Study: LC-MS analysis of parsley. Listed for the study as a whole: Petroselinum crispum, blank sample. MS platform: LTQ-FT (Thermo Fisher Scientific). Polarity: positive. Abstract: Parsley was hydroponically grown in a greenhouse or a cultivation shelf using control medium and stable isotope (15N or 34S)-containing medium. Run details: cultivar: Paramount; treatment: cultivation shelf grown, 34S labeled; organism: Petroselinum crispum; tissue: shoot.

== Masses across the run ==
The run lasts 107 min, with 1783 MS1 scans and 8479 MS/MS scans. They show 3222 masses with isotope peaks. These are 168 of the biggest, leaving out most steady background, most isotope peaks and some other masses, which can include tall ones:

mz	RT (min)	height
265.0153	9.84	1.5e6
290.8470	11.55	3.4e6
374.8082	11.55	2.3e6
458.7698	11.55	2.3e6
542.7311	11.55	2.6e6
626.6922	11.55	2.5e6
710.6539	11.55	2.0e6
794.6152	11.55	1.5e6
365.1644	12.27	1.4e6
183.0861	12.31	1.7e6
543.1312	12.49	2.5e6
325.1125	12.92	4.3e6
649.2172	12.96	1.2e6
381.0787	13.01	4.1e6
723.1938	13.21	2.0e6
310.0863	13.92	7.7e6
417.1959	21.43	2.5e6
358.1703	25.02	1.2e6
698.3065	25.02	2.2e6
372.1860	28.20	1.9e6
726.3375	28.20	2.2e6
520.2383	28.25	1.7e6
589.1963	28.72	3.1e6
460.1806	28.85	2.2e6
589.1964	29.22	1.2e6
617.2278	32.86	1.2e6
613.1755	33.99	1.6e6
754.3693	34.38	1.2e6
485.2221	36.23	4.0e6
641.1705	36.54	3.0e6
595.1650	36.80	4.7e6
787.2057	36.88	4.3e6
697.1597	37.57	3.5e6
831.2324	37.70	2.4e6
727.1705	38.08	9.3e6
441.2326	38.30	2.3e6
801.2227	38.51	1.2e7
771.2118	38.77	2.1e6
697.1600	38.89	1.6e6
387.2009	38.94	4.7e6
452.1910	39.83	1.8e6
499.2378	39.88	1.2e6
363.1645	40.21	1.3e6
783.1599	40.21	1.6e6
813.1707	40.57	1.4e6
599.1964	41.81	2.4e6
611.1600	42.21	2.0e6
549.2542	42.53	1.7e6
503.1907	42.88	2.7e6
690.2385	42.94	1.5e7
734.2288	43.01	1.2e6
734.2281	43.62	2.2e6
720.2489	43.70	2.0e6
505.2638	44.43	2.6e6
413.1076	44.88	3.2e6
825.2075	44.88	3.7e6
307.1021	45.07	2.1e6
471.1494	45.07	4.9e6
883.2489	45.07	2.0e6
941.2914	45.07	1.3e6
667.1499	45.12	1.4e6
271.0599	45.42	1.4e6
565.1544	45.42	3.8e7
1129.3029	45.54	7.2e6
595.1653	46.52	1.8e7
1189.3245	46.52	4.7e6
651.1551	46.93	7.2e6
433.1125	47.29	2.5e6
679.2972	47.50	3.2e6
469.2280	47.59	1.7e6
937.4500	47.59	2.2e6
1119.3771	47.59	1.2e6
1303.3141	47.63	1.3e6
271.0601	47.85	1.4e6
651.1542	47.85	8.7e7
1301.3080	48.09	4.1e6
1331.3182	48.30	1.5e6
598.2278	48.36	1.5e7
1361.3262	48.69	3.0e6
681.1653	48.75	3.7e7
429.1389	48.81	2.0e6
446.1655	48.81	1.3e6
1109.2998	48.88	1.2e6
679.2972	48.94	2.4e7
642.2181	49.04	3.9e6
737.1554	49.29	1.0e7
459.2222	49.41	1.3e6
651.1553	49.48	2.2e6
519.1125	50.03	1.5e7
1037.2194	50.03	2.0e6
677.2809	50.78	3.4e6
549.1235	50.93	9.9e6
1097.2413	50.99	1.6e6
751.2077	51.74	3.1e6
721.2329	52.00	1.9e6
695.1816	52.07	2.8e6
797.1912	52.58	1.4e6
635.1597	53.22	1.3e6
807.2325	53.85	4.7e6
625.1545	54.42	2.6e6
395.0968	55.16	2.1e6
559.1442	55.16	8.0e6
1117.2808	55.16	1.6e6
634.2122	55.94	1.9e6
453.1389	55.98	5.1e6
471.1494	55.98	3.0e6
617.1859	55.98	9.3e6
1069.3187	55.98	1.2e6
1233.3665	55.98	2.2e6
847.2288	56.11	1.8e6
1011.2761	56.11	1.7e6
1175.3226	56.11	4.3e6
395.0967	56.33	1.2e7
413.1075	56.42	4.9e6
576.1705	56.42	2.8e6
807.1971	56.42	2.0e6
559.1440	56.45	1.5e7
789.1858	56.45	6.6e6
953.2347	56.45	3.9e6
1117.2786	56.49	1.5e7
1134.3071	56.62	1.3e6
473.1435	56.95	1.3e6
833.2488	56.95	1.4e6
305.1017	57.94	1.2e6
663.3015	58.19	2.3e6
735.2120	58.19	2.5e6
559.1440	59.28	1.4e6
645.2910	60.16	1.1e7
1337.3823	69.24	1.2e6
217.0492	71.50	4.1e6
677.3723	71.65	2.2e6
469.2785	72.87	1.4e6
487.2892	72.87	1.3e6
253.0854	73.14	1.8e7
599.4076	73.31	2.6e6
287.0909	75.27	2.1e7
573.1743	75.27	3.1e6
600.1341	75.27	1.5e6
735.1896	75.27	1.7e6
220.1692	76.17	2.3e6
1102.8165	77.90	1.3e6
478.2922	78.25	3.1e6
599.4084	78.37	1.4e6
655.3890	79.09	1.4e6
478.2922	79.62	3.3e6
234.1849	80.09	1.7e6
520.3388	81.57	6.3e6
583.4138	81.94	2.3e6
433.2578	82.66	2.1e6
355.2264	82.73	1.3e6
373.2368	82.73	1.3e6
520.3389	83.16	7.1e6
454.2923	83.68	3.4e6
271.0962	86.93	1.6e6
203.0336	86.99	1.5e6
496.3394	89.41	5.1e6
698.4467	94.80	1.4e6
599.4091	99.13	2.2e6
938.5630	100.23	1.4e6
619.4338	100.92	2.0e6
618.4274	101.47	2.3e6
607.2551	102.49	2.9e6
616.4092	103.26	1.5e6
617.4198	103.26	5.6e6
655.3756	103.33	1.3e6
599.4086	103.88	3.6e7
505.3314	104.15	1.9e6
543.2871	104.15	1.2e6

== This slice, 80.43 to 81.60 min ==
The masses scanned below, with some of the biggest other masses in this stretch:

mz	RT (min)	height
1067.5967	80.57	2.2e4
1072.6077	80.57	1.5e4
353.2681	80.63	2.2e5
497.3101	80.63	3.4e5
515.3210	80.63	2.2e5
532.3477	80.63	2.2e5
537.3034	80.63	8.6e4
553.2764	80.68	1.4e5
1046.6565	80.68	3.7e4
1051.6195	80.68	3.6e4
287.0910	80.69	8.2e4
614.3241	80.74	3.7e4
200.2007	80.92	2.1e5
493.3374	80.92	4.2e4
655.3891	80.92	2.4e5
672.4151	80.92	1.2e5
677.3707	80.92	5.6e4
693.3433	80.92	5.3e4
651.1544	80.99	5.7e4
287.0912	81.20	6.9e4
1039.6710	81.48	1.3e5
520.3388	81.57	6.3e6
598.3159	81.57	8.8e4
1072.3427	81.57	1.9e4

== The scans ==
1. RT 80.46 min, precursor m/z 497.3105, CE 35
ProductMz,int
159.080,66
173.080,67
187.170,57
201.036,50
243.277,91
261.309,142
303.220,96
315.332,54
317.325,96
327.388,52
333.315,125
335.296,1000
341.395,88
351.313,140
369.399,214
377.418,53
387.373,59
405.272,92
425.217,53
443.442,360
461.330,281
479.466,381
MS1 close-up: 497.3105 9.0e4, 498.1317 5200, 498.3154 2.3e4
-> Tentative composition C27H45O8+. Much of the strong signal is not assigned to this ion.

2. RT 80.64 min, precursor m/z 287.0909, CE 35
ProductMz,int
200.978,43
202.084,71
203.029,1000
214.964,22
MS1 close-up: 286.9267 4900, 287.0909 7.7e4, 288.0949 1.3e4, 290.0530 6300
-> Tentative composition C16H15O5+. This scan alone may not settle the call. Much of the strong signal is not assigned to this ion.

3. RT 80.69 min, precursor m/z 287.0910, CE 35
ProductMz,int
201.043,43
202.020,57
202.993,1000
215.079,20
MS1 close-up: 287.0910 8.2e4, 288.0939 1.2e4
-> Tentative composition C16H15O5+. This scan alone may not settle the call. Much of the strong signal is not assigned to this ion.

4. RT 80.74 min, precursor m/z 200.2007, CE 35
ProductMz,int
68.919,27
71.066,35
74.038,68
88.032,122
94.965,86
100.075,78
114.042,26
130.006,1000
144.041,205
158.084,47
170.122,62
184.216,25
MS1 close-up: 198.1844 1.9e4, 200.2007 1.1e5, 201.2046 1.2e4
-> Tentative composition C12H26NO+. Much of the strong signal is not assigned to this ion.

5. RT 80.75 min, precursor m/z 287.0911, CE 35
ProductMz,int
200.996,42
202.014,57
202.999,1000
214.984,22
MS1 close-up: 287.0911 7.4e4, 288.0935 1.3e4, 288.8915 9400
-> Tentative composition C16H15O5+. This scan alone may not settle the call.

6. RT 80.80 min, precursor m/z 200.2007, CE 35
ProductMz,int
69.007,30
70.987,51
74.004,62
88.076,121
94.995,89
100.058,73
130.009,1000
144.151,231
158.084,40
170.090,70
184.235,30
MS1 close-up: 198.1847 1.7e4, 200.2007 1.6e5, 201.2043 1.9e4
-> Tentative composition C12H26NO+. Much of the strong signal is not assigned to this ion.

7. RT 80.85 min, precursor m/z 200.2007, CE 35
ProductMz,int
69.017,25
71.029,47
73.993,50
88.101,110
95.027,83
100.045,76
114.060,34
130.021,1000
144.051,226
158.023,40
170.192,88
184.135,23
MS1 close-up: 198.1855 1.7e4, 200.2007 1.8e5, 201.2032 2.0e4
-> Tentative composition C12H26NO+. Much of the strong signal is not assigned to this ion.

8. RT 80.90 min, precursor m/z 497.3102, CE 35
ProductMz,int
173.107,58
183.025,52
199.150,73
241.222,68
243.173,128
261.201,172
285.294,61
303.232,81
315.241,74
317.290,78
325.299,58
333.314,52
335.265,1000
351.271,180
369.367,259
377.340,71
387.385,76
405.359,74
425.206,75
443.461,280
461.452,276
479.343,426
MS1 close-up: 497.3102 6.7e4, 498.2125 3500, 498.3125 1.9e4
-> Peaks explained: 333.314 C23H41O+, 303.232 C20H31O2+. Tentative composition C27H45O8+. Much of the strong signal is not assigned to this ion.

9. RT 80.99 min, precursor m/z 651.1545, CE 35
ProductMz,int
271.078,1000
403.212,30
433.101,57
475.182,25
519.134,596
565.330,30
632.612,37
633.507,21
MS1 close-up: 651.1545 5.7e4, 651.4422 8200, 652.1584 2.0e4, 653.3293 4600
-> Ranked ion formulas (unconfirmed): C23H32N4O16P+ 0.10.

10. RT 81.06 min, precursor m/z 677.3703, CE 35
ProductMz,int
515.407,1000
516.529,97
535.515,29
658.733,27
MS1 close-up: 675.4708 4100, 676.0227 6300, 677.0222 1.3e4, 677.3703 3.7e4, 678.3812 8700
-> Ranked ion formulas (unconfirmed): C35H60NaO7P2+ 0.12.

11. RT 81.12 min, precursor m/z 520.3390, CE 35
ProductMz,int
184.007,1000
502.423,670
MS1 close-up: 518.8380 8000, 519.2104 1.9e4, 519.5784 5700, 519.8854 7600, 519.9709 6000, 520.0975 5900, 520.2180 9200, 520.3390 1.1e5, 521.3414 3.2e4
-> Tentative composition C26H51NO7P+. Confidence 0.72.

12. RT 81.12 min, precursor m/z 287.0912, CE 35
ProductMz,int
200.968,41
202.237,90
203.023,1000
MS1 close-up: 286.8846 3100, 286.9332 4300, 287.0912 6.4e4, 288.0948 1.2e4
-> Tentative composition C16H15O5+. This scan alone may not settle the call. Much of the strong signal is not assigned to this ion.

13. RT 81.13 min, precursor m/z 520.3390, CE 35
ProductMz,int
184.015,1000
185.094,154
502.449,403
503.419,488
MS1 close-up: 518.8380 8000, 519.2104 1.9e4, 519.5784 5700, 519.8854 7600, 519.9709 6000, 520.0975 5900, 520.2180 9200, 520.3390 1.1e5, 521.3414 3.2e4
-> Tentative composition C26H51NO7P+. This scan alone may not settle the call.

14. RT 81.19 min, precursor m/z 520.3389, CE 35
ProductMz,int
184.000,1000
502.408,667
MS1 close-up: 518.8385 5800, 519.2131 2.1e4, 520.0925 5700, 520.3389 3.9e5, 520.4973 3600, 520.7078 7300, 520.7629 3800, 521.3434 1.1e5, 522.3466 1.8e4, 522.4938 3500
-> Tentative composition C26H51NO7P+. This scan alone may not settle the call. Confidence 0.82.

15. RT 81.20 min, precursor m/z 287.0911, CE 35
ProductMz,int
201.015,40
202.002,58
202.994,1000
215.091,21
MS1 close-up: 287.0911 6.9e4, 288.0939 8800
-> Tentative composition C16H15O5+. This scan alone may not settle the call. Much of the strong signal is not assigned to this ion.

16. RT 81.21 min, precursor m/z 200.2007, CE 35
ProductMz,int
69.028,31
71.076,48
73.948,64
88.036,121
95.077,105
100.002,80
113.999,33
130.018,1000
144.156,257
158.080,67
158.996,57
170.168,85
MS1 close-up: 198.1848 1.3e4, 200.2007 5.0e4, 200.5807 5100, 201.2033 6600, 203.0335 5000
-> Tentative composition C12H26NO+. Much of the strong signal is not assigned to this ion.

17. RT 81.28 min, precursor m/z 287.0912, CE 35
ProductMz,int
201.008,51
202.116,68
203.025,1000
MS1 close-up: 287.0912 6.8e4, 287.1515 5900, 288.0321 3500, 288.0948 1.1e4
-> The ion is C16H15O5+. This scan alone may not settle the call. Much of the strong signal is not assigned to this ion.

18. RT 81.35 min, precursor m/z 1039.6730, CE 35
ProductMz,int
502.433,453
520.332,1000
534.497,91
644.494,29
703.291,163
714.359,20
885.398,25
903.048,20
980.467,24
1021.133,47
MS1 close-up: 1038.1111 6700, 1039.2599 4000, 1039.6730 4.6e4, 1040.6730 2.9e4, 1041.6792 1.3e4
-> Tentative composition C52H101N2O14P2+. Another ion of the same compound would help confirm this. Much of the strong signal is not assigned to this ion.

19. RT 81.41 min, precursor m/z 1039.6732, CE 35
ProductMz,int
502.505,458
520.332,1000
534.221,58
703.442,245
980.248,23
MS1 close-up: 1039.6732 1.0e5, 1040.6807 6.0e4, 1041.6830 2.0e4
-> Tentative composition C52H101N2O14P2+. Another ion of the same compound would help confirm this. Much of the strong signal is not assigned to this ion.

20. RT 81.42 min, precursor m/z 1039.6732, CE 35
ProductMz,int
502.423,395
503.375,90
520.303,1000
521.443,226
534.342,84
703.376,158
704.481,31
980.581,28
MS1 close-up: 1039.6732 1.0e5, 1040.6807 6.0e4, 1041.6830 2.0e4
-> Tentative composition C52H101N2O14P2+. Another ion of the same compound would help confirm this. Much of the strong signal is not assigned to this ion.

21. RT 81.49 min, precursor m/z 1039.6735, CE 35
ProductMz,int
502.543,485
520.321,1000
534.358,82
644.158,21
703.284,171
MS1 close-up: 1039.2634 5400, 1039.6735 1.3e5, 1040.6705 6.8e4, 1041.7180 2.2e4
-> Tentative composition C52H101N2O14P2+. Another ion of the same compound would help confirm this. Much of the strong signal is not assigned to this ion.

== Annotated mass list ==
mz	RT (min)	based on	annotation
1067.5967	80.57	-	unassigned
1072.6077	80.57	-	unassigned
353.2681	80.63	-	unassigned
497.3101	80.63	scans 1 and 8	tentatively C27H45O8+ (the spectrum may be mixed)
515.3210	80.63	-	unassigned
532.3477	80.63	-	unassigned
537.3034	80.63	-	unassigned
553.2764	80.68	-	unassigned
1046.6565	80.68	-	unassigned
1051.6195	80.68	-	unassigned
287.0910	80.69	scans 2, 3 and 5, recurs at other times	tentatively C16H15O5+ (the spectrum may be mixed) (perhaps background, or a peak's tail)
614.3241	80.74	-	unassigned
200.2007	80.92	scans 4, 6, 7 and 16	tentatively C12H26NO+ (the spectrum may be mixed)
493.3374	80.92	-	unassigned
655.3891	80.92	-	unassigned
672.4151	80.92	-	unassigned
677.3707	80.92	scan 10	unassigned
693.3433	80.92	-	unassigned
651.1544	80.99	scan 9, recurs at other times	unassigned (perhaps background, or a peak's tail)
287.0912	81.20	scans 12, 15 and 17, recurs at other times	tentatively C16H15O5+ (the spectrum may be mixed) (perhaps background, or a peak's tail)
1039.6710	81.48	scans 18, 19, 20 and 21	tentatively C52H101N2O14P2+ (the spectrum may be mixed)
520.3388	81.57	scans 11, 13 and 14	tentatively C26H51NO7P+
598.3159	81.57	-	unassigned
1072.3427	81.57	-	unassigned